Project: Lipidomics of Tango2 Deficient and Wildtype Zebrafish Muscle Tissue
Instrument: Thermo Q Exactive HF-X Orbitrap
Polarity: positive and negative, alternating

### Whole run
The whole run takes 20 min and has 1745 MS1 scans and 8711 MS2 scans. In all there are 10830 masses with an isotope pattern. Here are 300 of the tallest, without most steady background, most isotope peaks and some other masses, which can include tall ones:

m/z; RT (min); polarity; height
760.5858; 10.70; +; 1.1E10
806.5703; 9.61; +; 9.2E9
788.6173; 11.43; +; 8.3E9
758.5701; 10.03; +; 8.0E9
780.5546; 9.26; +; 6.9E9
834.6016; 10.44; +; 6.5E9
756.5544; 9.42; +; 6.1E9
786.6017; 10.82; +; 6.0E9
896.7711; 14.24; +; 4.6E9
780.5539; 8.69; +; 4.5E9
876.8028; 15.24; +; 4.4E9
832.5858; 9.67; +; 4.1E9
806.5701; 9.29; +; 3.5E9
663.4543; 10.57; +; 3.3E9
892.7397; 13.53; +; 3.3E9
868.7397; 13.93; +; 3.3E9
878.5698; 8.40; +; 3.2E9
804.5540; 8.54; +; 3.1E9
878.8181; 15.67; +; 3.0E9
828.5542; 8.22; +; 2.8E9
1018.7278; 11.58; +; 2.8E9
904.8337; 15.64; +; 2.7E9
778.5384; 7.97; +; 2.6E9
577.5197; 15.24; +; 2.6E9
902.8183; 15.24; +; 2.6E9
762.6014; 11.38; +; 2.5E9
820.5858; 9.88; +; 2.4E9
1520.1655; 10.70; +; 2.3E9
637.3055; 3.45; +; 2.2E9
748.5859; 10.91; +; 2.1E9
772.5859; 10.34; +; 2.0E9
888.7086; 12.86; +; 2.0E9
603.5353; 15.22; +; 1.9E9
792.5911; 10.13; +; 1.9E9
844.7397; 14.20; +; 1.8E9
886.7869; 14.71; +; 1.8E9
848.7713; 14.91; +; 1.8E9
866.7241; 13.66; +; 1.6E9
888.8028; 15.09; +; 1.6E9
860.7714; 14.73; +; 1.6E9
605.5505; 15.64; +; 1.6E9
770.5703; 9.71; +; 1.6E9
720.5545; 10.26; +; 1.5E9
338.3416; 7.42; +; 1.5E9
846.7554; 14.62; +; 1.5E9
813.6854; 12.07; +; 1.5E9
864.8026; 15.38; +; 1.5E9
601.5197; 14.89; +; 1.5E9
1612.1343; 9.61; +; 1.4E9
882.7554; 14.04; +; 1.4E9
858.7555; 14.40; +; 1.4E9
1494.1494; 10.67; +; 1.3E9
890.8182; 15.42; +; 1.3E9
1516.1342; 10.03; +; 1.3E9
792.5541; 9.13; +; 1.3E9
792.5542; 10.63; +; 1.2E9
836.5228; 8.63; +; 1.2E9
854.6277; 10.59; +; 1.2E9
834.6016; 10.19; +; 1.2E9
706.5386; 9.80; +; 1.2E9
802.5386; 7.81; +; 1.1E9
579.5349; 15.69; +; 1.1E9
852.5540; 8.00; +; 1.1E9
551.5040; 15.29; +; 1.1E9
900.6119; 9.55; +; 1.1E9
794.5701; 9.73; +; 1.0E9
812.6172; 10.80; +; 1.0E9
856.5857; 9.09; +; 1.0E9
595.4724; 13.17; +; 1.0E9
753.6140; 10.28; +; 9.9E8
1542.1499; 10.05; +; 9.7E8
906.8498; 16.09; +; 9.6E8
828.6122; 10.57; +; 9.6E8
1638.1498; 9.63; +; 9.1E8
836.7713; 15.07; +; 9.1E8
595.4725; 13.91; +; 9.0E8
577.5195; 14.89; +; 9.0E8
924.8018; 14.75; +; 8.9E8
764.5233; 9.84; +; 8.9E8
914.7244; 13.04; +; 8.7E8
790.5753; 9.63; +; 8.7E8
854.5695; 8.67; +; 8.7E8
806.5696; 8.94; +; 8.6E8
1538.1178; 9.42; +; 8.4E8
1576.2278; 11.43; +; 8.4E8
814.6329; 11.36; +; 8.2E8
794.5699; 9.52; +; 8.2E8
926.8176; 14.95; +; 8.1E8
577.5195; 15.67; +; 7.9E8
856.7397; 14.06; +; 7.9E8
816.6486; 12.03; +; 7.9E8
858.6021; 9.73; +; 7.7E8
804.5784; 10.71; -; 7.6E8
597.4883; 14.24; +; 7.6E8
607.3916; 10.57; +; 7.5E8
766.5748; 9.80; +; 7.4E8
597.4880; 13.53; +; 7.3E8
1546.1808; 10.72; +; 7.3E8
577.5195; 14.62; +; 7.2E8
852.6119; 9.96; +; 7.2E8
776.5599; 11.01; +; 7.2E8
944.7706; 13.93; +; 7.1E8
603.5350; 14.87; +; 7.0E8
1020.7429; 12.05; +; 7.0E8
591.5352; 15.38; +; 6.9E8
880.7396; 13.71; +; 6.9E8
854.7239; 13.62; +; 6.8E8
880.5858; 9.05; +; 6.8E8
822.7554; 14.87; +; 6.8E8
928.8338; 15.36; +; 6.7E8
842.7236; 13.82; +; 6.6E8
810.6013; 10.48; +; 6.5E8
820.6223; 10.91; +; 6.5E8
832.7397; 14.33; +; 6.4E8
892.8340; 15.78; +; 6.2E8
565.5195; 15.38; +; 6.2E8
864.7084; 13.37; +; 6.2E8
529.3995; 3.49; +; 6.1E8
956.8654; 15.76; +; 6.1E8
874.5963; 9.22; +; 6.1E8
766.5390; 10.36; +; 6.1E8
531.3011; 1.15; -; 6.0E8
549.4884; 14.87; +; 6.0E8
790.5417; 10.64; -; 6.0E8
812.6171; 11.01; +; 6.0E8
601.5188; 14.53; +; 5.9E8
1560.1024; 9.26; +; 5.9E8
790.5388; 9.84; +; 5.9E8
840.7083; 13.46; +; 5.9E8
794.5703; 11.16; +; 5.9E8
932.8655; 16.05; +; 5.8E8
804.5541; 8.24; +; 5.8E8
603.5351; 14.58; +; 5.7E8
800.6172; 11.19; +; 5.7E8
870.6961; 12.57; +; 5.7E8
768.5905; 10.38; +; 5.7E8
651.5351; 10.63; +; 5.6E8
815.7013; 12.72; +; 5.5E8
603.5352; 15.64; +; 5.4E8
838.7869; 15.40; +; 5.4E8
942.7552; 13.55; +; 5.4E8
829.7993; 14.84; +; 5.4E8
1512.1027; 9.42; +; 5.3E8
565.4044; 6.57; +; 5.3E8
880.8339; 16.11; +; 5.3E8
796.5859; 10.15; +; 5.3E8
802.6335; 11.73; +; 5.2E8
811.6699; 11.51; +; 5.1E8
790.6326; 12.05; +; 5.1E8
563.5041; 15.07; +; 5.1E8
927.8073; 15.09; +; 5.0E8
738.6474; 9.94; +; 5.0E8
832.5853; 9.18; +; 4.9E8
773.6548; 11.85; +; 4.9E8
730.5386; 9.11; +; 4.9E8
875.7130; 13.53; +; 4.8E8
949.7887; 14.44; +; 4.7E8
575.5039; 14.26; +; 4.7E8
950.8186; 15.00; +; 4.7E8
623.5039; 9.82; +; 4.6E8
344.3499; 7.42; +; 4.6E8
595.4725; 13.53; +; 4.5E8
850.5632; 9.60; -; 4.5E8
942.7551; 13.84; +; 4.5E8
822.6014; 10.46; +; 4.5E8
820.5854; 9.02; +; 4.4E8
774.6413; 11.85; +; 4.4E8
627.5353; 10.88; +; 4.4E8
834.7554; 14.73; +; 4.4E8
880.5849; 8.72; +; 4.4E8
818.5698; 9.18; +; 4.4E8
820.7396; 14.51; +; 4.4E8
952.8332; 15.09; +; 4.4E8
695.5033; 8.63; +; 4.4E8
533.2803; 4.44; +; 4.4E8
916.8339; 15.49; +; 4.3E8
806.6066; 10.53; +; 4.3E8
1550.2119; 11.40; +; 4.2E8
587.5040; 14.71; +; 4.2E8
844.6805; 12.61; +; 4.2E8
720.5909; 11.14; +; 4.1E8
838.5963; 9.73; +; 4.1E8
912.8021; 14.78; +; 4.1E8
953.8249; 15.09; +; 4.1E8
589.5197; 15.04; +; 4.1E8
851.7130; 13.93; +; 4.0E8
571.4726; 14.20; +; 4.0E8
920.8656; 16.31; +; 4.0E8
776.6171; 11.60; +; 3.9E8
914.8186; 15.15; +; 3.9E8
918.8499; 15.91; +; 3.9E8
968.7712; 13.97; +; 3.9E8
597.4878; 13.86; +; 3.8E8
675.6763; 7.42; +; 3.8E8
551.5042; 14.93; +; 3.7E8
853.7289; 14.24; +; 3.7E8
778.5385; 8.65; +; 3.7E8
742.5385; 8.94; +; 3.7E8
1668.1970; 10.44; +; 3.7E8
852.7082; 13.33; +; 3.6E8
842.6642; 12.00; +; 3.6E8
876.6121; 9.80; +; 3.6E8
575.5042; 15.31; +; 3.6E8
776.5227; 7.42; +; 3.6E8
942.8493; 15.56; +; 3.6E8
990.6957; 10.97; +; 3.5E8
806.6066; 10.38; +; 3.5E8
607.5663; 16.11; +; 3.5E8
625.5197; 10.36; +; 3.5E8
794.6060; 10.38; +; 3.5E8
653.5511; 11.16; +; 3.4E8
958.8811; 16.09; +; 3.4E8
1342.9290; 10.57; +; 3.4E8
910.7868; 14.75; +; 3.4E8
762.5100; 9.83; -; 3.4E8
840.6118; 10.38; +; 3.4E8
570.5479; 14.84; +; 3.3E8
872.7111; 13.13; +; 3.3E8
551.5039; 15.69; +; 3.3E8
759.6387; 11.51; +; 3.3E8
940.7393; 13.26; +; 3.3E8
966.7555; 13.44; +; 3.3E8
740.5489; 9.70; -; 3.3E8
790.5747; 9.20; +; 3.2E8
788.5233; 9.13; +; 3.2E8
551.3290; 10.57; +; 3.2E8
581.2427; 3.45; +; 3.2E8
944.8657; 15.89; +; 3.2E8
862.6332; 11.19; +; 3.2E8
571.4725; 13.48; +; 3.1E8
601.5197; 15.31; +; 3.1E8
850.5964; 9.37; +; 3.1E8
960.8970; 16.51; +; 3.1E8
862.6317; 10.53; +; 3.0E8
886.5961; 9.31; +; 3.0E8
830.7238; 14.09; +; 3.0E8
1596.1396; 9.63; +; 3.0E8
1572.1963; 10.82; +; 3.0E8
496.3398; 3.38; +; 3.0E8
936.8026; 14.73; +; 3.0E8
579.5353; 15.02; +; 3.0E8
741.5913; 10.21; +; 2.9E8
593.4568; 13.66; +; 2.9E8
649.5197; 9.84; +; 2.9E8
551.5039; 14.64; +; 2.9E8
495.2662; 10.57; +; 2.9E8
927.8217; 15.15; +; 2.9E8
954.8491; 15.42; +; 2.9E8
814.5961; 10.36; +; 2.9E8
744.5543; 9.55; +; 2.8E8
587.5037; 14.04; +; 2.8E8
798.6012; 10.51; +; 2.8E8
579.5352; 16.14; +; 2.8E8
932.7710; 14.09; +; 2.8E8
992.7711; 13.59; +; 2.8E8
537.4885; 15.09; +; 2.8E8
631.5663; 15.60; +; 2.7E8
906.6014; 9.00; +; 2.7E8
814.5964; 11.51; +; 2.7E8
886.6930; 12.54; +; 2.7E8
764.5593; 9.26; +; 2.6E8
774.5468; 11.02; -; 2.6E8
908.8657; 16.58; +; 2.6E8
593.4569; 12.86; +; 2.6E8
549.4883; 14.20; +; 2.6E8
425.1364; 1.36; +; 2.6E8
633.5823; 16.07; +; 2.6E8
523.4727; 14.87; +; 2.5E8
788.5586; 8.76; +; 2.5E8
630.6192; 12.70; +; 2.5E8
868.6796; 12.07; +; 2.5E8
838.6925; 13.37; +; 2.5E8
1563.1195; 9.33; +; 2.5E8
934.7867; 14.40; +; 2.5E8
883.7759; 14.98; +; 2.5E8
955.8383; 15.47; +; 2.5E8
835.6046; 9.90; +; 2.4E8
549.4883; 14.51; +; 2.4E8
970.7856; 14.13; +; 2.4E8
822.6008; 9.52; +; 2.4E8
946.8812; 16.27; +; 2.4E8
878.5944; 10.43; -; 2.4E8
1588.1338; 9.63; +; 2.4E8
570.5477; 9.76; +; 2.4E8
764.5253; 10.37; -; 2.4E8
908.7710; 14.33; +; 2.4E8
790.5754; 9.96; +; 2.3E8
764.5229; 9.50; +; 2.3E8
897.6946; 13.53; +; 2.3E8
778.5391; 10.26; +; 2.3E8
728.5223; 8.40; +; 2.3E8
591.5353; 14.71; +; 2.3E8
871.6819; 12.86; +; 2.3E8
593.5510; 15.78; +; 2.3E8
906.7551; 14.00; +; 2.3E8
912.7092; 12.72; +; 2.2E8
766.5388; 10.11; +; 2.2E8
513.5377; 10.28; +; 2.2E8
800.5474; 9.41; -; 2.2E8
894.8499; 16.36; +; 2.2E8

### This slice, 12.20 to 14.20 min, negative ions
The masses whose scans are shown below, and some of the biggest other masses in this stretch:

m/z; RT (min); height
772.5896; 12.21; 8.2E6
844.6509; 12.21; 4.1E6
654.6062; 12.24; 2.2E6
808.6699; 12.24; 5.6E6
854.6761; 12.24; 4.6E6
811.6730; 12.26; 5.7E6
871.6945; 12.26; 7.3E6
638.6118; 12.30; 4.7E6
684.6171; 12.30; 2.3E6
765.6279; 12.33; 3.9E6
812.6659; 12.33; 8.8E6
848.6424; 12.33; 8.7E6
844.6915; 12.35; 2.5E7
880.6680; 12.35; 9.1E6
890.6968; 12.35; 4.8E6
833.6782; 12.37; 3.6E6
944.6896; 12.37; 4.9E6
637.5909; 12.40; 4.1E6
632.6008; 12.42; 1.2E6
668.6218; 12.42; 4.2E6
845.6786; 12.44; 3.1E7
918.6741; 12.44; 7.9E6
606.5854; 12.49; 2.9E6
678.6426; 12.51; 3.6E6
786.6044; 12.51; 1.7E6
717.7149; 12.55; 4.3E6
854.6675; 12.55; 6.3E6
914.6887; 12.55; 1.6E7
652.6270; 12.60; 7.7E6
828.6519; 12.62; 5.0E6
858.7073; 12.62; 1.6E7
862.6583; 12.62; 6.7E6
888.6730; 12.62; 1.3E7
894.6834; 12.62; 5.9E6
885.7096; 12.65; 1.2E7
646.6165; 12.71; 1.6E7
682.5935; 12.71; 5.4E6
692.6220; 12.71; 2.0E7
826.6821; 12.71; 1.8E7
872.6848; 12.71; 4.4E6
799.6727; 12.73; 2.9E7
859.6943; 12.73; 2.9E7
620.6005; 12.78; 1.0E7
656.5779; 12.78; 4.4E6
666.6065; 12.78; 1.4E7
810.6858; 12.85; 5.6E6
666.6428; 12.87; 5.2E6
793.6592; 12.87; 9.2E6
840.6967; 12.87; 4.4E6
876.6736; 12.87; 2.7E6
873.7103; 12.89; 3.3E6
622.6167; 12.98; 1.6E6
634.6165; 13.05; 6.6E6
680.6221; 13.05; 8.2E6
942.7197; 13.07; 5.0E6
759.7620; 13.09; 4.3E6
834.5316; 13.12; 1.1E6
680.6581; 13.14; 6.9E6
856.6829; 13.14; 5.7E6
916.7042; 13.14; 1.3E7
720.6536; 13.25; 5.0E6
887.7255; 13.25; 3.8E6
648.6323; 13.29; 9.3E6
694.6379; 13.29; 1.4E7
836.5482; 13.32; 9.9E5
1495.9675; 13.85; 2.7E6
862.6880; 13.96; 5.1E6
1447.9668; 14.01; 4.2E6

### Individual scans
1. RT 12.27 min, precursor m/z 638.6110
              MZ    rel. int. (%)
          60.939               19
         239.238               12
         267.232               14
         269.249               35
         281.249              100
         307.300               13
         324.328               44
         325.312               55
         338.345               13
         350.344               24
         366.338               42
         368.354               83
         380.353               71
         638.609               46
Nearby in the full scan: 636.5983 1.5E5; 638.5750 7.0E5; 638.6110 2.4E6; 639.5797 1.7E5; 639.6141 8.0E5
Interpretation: A weak lead: Cer 40:0;O3, C40H81NO4, [M-H]-.
Peak formulas, by exact mass: 638.609: C40H80NO4- precursor; 368.354: C23H46NO2-; 366.338: C23H44NO2-; 350.344: C23H44NO-; 338.345: C22H44NO-; 325.312: C21H41O2-; 324.328: C21H42NO-; 281.249: C18H33O2-; 269.249: C17H33O2-; 239.238: C16H31O-

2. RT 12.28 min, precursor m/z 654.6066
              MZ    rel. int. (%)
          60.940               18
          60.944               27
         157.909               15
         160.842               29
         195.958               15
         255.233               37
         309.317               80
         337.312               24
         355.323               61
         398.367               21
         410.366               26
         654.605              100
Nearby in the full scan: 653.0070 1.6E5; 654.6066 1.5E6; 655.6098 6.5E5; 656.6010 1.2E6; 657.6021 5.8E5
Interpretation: Likely formula C40H81NO5 ([M-H]-, ion C40H80NO5-). Class: Sphingolipids.
Peak formulas, by exact mass: 654.605: C40H80NO5- precursor; 410.366: C25H48NO3-; 355.323: C22H43O3-; 337.312: C22H41O2-; 309.317: C21H41O-; 255.233: C16H31O2-

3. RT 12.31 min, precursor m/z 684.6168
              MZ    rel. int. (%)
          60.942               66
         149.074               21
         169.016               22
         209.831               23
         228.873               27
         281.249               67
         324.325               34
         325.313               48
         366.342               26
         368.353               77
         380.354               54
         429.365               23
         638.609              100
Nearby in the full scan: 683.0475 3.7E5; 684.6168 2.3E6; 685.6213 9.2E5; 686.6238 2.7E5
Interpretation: Comes out with scan 1, and the two masses fit one molecule, C40H81NO4, as [M-H]- there and [M+HCOO]- here. So this ion is probably C41H82NO6-.

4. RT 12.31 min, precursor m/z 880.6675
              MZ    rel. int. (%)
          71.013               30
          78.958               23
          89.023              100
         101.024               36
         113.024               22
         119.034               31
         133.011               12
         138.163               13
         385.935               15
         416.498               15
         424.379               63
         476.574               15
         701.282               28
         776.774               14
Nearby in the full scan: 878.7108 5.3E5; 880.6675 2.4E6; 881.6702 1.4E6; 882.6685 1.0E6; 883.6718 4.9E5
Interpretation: Ion formula probably C48H95ClNO10-. Another ion of the same compound would help confirm this.

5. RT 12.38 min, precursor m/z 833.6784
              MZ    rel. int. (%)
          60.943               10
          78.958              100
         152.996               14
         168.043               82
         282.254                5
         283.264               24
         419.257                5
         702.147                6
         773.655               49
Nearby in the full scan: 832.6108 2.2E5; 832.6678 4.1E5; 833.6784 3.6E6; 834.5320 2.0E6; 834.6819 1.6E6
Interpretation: Fragments are those of a sphingomyelin. Mass fits SM 40:0;O2, C45H93N2O6P, as [M+HCOO]-.
Peak formulas, by exact mass: 773.655: C44H90N2O6P- (C2H4O2 lost); 168.043: C8H8O4-•

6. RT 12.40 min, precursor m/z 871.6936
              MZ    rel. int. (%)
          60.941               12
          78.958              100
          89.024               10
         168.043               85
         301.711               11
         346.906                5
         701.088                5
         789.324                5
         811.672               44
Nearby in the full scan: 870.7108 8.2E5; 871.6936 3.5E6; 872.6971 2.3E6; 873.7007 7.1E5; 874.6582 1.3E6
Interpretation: SM 43:2;O2, C48H95N2O6P, [M+HCOO]-; sphingomyelin by its class-specific fragments. Only the total of carbons and double bonds is known.
Peak formulas, by exact mass: 811.672: C47H92N2O6P- (C2H4O2 lost); 168.043: C8H8O4-•

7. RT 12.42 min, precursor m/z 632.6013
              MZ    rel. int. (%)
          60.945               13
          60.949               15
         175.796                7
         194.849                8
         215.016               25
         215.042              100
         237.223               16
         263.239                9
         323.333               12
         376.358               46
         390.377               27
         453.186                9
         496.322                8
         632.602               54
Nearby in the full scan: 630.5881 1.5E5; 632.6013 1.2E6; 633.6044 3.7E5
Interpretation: The ion is C41H78NO3-. This scan alone may not settle the call.

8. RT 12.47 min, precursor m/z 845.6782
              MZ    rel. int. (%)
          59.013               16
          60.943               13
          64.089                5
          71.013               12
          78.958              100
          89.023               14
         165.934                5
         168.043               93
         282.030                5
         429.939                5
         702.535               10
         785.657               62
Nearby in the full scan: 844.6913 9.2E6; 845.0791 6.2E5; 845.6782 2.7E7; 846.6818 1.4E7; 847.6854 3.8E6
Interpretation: sphingomyelin; SM 41:1;O2; C46H93N2O6P; [M+HCOO]-. Only the total of carbons and double bonds is known.
Peak formulas, by exact mass: 785.657: C45H90N2O6P- (C2H4O2 lost); 168.043: C8H8O4-•

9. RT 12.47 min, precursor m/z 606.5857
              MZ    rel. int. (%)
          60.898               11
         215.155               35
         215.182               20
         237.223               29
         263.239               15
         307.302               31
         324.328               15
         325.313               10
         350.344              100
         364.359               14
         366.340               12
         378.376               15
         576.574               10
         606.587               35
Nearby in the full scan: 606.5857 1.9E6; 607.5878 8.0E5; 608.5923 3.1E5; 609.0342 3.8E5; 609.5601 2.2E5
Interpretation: Likely formula C39H77NO3 ([M-H]-, ion C39H76NO3-). Class: Sphingolipids.
Peak formulas, by exact mass: 606.587: C39H76NO3- precursor; 576.574: C38H74NO2- (CH2O lost); 378.376: C25H48NO-; 366.340: C23H44NO2-; 364.359: C24H46NO-; 350.344: C23H44NO-; 325.313: C21H41O2-; 324.328: C21H42NO-; 307.302: C21H39O-; 263.239: C18H31O-; 237.223: C16H29O-; 215.182: C16H23-

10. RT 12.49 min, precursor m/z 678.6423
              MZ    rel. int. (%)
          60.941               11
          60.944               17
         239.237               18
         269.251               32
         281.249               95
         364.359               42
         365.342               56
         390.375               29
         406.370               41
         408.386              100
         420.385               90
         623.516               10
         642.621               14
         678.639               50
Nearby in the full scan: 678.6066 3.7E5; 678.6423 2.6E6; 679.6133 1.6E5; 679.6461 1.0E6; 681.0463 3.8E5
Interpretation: Ion formula probably C43H84NO4-. Another ion of the same compound would help confirm this.
Peak formulas, by exact mass: 678.639: C43H84NO4- precursor; 642.621: C43H80NO2- (2 H2O lost); 408.386: C26H50NO2-; 406.370: C26H48NO2-; 390.375: C26H48NO-; 364.359: C24H46NO-; 281.249: C18H33O2-; 269.251: C17H33O2-

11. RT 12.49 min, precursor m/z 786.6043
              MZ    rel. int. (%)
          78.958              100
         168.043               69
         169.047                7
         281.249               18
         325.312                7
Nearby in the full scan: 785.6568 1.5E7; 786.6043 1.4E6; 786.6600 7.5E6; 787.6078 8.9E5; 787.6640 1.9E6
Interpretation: Ion formula probably C44H85NO8P-. The spectrum may be mixed.

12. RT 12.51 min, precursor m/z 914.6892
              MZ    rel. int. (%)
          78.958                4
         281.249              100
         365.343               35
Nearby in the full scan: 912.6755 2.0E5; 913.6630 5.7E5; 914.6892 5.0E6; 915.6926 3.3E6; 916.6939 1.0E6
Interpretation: Likely formula C50H96NO8P ([M+HCOO]-, ion C51H97NO10P-). Class: Glycerophospholipids.
Peak formulas, by exact mass: 365.343: C24H45O2-; 281.249: C18H33O2-

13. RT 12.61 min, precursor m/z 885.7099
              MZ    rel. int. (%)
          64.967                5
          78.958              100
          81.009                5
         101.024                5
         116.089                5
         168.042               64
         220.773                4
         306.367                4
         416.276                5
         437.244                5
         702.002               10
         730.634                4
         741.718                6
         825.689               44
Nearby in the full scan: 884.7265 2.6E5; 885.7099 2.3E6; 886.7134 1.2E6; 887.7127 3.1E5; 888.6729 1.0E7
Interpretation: sphingomyelin; SM 44:2;O2; C49H97N2O6P; [M+HCOO]-. Only the total of carbons and double bonds is known.
Peak formulas, by exact mass: 825.689: C48H94N2O6P- (C2H4O2 lost); 437.244: C19H38N2O7P-; 81.009: C3HN2O-

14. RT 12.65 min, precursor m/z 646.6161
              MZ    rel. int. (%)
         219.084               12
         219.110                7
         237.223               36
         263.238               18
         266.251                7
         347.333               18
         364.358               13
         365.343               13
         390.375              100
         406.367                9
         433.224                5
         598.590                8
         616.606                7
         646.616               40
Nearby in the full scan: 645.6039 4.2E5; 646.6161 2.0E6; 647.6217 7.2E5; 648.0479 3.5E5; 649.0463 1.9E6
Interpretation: The ion is C42H80NO3-. Class: Sphingolipids.
Peak formulas, by exact mass: 646.616: C42H80NO3- precursor; 616.606: C41H78NO2- (CH2O lost); 390.375: C26H48NO-; 365.343: C24H45O2-; 347.333: C24H43O-; 237.223: C16H29O-

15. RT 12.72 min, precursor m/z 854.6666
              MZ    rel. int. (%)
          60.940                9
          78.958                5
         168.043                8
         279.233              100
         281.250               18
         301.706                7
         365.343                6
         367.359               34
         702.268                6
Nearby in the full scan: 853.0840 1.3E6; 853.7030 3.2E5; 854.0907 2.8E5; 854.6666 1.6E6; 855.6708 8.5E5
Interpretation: Likely formula C49H94NO8P ([M-H]-, ion C49H93NO8P-). Class: Glycerophospholipids.
Ranked candidates for C49H94NO8P [M-H]-: 0.19 CCCCCC=CCC=CCCCCCCCC(=O)OCC(COP(=O)(O)OCCN(C)C)OC(=O)CCCCCCCCCCCCCCCCCCCCCCC; 0.19 CCCCCC=CCC=CCCCCCCCC(=O)OC(COC(=O)CCCCCCCCCCCCCCCCCCCCCCC)COP(=O)(O)OCCN(C)C; 0.62 something else
Peak formulas, by exact mass: 367.359: C24H47O2-; 365.343: C24H45O2-; 281.250: C18H33O2-; 279.233: C18H31O2-; 168.043: C4H11NO4P-

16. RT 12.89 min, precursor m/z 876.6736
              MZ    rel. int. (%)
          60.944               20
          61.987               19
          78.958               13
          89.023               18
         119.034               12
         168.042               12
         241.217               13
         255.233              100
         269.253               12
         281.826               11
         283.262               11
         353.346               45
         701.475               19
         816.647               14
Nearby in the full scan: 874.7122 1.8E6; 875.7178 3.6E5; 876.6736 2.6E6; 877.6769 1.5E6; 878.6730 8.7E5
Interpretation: PC 16:0_23:0, C47H94NO8P, [M+HCOO]-; phosphatidylcholine by its class-specific fragments. Branching and the place of the chain on the backbone are not determined.
Peak formulas, by exact mass: 255.233: C16H31O2-

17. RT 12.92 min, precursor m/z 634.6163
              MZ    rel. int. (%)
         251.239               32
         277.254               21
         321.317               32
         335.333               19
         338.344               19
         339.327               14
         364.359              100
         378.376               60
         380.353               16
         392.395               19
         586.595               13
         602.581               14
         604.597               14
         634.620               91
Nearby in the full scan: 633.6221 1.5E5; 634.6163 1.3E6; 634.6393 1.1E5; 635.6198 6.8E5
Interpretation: Likely formula C41H81NO3 ([M-H]-, ion C41H80NO3-). Class: Sphingolipids.
Peak formulas, by exact mass: 634.620: C41H80NO3- precursor; 586.595: C40H76NO- (CH4O2 lost); 378.376: C25H48NO-; 364.359: C24H46NO-; 339.327: C22H43O2-; 338.344: C22H44NO-; 335.333: C23H43O-; 321.317: C22H41O-; 277.254: C19H33O-; 251.239: C17H31O-

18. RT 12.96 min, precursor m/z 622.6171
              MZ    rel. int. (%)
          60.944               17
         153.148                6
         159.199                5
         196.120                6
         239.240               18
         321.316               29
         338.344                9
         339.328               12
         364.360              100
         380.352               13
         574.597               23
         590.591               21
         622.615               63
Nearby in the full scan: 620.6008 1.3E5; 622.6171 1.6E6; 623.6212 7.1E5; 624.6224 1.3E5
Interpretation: A weak lead: Cer 40:0;O2, C40H81NO3, [M-H]-.
Peak formulas, by exact mass: 622.615: C40H80NO3- precursor; 590.591: C39H76NO2- (CH4O lost); 574.597: C39H76NO- (CH4O2 lost); 364.360: C24H46NO-; 339.328: C22H43O2-; 338.344: C22H44NO-; 239.240: C16H31O-

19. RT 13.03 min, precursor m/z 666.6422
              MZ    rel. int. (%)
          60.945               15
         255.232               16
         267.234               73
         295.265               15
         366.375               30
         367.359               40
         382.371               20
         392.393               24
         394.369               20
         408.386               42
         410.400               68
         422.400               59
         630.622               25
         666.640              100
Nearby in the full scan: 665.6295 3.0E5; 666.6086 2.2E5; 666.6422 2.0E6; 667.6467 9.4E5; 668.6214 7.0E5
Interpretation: Likely formula C42H85NO4 ([M-H]-, ion C42H84NO4-). Class: Sphingolipids.
Peak formulas, by exact mass: 666.640: C42H84NO4- precursor; 630.622: C42H80NO2- (2 H2O lost); 408.386: C26H50NO2-; 394.369: C25H48NO2-; 382.371: C24H48NO2-; 367.359: C24H47O2-; 366.375: C24H48NO-; 295.265: C19H35O2-; 267.234: C17H31O2-

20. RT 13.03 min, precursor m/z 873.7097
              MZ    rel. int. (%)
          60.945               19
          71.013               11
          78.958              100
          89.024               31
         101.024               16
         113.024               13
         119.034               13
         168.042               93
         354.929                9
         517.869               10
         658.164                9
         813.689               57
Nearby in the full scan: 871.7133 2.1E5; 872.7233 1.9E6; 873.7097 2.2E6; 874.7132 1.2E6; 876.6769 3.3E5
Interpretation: sphingomyelin; SM 43:1;O2; C48H97N2O6P; [M+HCOO]-. Only the total of carbons and double bonds is known.
Peak formulas, by exact mass: 813.689: C47H94N2O6P- (C2H4O2 lost); 113.024: C5H5O3-

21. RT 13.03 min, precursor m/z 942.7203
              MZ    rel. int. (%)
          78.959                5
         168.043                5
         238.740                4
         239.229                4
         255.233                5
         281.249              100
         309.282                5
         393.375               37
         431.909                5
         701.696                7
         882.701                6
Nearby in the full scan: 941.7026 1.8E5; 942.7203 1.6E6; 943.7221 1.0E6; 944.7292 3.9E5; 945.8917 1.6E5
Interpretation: phosphatidylcholine; PC 18:1_26:1; C52H100NO8P; [M+HCOO]-.
Peak formulas, by exact mass: 882.701: C51H97NO8P- (C2H4O2 lost); 701.696: C44H94O3P-; 393.375: C26H49O2-; 309.282: C20H37O2-; 281.249: C18H33O2-; 255.233: C16H31O2-; 168.043: C4H11NO4P-; 78.959: O3P-

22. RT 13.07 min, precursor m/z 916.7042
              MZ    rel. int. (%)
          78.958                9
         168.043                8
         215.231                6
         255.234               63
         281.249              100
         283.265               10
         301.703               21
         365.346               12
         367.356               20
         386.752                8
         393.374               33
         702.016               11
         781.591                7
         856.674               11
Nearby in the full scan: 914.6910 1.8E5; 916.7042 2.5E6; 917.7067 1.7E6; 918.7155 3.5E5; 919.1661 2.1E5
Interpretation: Likely formula C50H98NO8P ([M+HCOO]-, ion C51H99NO10P-). Class: Glycerophospholipids.
Peak formulas, by exact mass: 283.265: C18H35O2-; 281.249: C18H33O2-; 255.234: C16H31O2-; 168.043: C4H11NO4P-

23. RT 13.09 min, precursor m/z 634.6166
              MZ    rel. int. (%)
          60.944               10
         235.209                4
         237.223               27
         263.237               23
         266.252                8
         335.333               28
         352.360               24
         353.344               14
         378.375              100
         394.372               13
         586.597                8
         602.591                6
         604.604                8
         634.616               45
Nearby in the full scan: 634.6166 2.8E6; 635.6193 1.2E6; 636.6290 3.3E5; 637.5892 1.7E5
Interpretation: Likely formula C41H81NO3 ([M-H]-, ion C41H80NO3-). Class: Sphingolipids.
Peak formulas, by exact mass: 634.616: C41H80NO3- precursor; 602.591: C40H76NO2- (CH4O lost); 586.597: C40H76NO- (CH4O2 lost); 394.372: C25H48NO2-; 378.375: C25H48NO-; 353.344: C23H45O2-; 352.360: C23H46NO-; 335.333: C23H43O-; 237.223: C16H29O-; 235.209: C16H27O-

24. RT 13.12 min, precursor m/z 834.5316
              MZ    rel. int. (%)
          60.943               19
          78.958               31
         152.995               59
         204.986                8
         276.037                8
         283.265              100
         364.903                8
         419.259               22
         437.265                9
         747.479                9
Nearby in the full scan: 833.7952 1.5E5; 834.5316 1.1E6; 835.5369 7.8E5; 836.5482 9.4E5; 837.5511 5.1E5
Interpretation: Likely formula C46H78NO10P ([M-H]-, ion C46H77NO10P-). Class: Glycerophospholipids.
Peak formulas, by exact mass: 419.259: C21H40O6P-; 283.265: C18H35O2-

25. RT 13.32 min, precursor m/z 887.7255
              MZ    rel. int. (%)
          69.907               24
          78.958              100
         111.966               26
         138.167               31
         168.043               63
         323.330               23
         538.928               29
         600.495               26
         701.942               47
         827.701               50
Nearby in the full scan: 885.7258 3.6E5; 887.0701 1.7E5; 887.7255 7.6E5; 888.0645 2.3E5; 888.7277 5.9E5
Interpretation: Fragments are those of a sphingomyelin. Mass fits SM 44:1;O2, C49H99N2O6P, as [M+HCOO]-. Sum composition; the individual chains are not resolved.
Peak formulas, by exact mass: 168.043: C4H11NO4P-

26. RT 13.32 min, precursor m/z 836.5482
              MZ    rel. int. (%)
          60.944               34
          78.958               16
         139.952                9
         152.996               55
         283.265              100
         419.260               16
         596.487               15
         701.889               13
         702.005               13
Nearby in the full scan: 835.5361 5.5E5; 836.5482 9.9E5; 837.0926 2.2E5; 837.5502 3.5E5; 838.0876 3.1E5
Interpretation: The ion is C46H79NO10P-.
Peak formulas, by exact mass: 419.260: C28H35O3-; 283.265: C18H35O2-; 152.996: C3H6O5P-

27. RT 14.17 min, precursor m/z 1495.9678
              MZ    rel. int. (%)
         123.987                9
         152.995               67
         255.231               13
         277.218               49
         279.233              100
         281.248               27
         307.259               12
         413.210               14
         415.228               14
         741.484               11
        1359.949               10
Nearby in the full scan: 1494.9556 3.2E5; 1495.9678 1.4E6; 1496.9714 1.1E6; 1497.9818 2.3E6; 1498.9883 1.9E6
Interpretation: Ion formula probably C83H142NaO17P2-. Another ion of the same compound would help confirm this.
Peak formulas, by exact mass: 413.210: C19H35NaO6P-; 281.248: C16H34NaO2-; 279.233: C18H31O2-; 277.218: C18H29O2-

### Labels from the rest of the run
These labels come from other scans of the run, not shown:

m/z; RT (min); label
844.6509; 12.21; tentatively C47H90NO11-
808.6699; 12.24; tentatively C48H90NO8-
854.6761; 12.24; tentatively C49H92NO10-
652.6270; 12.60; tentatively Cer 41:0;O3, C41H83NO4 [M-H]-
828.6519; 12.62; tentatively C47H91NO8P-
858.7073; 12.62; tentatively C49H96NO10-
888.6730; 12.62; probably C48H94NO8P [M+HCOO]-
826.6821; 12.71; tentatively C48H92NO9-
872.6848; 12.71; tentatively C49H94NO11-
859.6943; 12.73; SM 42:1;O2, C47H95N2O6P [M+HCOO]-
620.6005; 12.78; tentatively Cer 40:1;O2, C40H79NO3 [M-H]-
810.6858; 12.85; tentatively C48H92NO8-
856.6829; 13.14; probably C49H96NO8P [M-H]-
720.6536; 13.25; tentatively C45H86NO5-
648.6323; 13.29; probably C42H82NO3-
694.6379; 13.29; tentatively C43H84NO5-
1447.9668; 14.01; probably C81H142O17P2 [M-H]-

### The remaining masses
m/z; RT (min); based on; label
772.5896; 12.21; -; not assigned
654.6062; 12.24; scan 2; probably C40H81NO5 [M-H]-
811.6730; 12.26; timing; probably an in-source fragment of the molecule that gives 871.6945 (SM 43:2;O2)
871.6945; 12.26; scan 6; SM 43:2;O2, C48H95N2O6P [M+HCOO]-
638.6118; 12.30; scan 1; tentatively Cer 40:0;O3, C40H81NO4 [M-H]-
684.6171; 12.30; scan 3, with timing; probably [M+HCOO]- of the molecule that gives 638.6118 (tentatively Cer 40:0;O3)
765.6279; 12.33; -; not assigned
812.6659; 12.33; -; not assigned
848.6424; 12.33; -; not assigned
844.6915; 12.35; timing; probably [M-H]- of the molecule that gives 880.6680 (tentatively C48H95NO10)
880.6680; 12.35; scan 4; tentatively C48H95ClNO10-, which with 844.6915 and 890.6968 fits [M+Cl]- of C48H95NO10
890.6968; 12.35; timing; probably [M+HCOO]- of the molecule that gives 880.6680 (tentatively C48H95NO10)
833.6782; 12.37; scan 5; SM 40:0;O2, C45H93N2O6P [M+HCOO]-
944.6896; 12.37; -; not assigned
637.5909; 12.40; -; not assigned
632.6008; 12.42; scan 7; probably C41H78NO3-
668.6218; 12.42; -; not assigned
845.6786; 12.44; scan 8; SM 41:1;O2, C46H93N2O6P [M+HCOO]-
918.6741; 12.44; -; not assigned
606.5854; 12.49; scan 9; probably C39H77NO3 [M-H]-
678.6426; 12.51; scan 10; tentatively C43H84NO4-
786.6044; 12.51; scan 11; tentatively C44H85NO8P- (the spectrum may be mixed)
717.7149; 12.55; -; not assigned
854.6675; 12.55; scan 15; probably C49H94NO8P [M-H]-
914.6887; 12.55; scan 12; probably C50H96NO8P [M+HCOO]-
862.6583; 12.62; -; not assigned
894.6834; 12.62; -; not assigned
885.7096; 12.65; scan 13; SM 44:2;O2, C49H97N2O6P [M+HCOO]-
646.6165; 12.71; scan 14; C42H80NO3-, which with 692.6220 and 682.5935 fits [M-H]- of C42H81NO3
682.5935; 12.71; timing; probably [M+Cl]- of the molecule that gives 646.6165 (C42H81NO3)
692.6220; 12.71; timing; probably [M+HCOO]- of the molecule that gives 646.6165 (C42H81NO3)
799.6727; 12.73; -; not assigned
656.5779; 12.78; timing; probably [M+Cl]- of the molecule that gives 620.6005 (tentatively Cer 40:1;O2)
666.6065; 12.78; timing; probably [M+HCOO]- of the molecule that gives 620.6005 (tentatively Cer 40:1;O2)
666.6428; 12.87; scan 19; probably C42H85NO4 [M-H]-
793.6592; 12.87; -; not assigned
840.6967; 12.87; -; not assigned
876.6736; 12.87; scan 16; PC 16:0_23:0, C47H94NO8P [M+HCOO]-
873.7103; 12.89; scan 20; SM 43:1;O2, C48H97N2O6P [M+HCOO]-
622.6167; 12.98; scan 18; tentatively Cer 40:0;O2, C40H81NO3 [M-H]-
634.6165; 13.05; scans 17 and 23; probably C41H81NO3 [M-H]-
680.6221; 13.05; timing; probably [M+HCOO]- of the molecule that gives 634.6165 (C41H81NO3)
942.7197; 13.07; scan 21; PC 18:1_26:1, C52H100NO8P [M+HCOO]-
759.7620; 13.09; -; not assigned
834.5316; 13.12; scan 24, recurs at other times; probably C46H78NO10P [M-H]- (perhaps background, or a peak's tail)
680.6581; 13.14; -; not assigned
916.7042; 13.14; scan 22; probably C50H98NO8P [M+HCOO]-
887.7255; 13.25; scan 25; SM 44:1;O2, C49H99N2O6P [M+HCOO]-
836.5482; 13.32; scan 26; C46H79NO10P-
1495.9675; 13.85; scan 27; tentatively C83H142NaO17P2-
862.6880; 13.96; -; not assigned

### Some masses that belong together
- At 12.26 min, 2 masses probably come from one molecule, SM 43:2;O2 (C48H95N2O6P): 871.6945 [M+HCOO]- and 811.6730 fragment.
- At 12.30 min, 2 masses probably come from one molecule, tentatively Cer 40:0;O3 (C40H81NO4): 638.6118 [M-H]- and 684.6171 [M+HCOO]-.
- At 12.35 min, 3 masses probably come from one molecule, C48H95NO10: 880.6680 [M+Cl]-, 844.6915 [M-H]- and 890.6968 [M+HCOO]-.
- At 12.71 min, 3 masses probably come from one molecule, C42H81NO3: 646.6165 [M-H]-, 692.6220 [M+HCOO]- and 682.5935 [M+Cl]-.
- At 12.78 min, 3 masses probably come from one molecule, tentatively Cer 40:1;O2 (C40H79NO3): 620.6005 [M-H]-, 666.6065 [M+HCOO]- and 656.5779 [M+Cl]-.
- At 13.05 min, 2 masses probably come from one molecule, C41H81NO3: 634.6165 [M-H]- and 680.6221 [M+HCOO]-.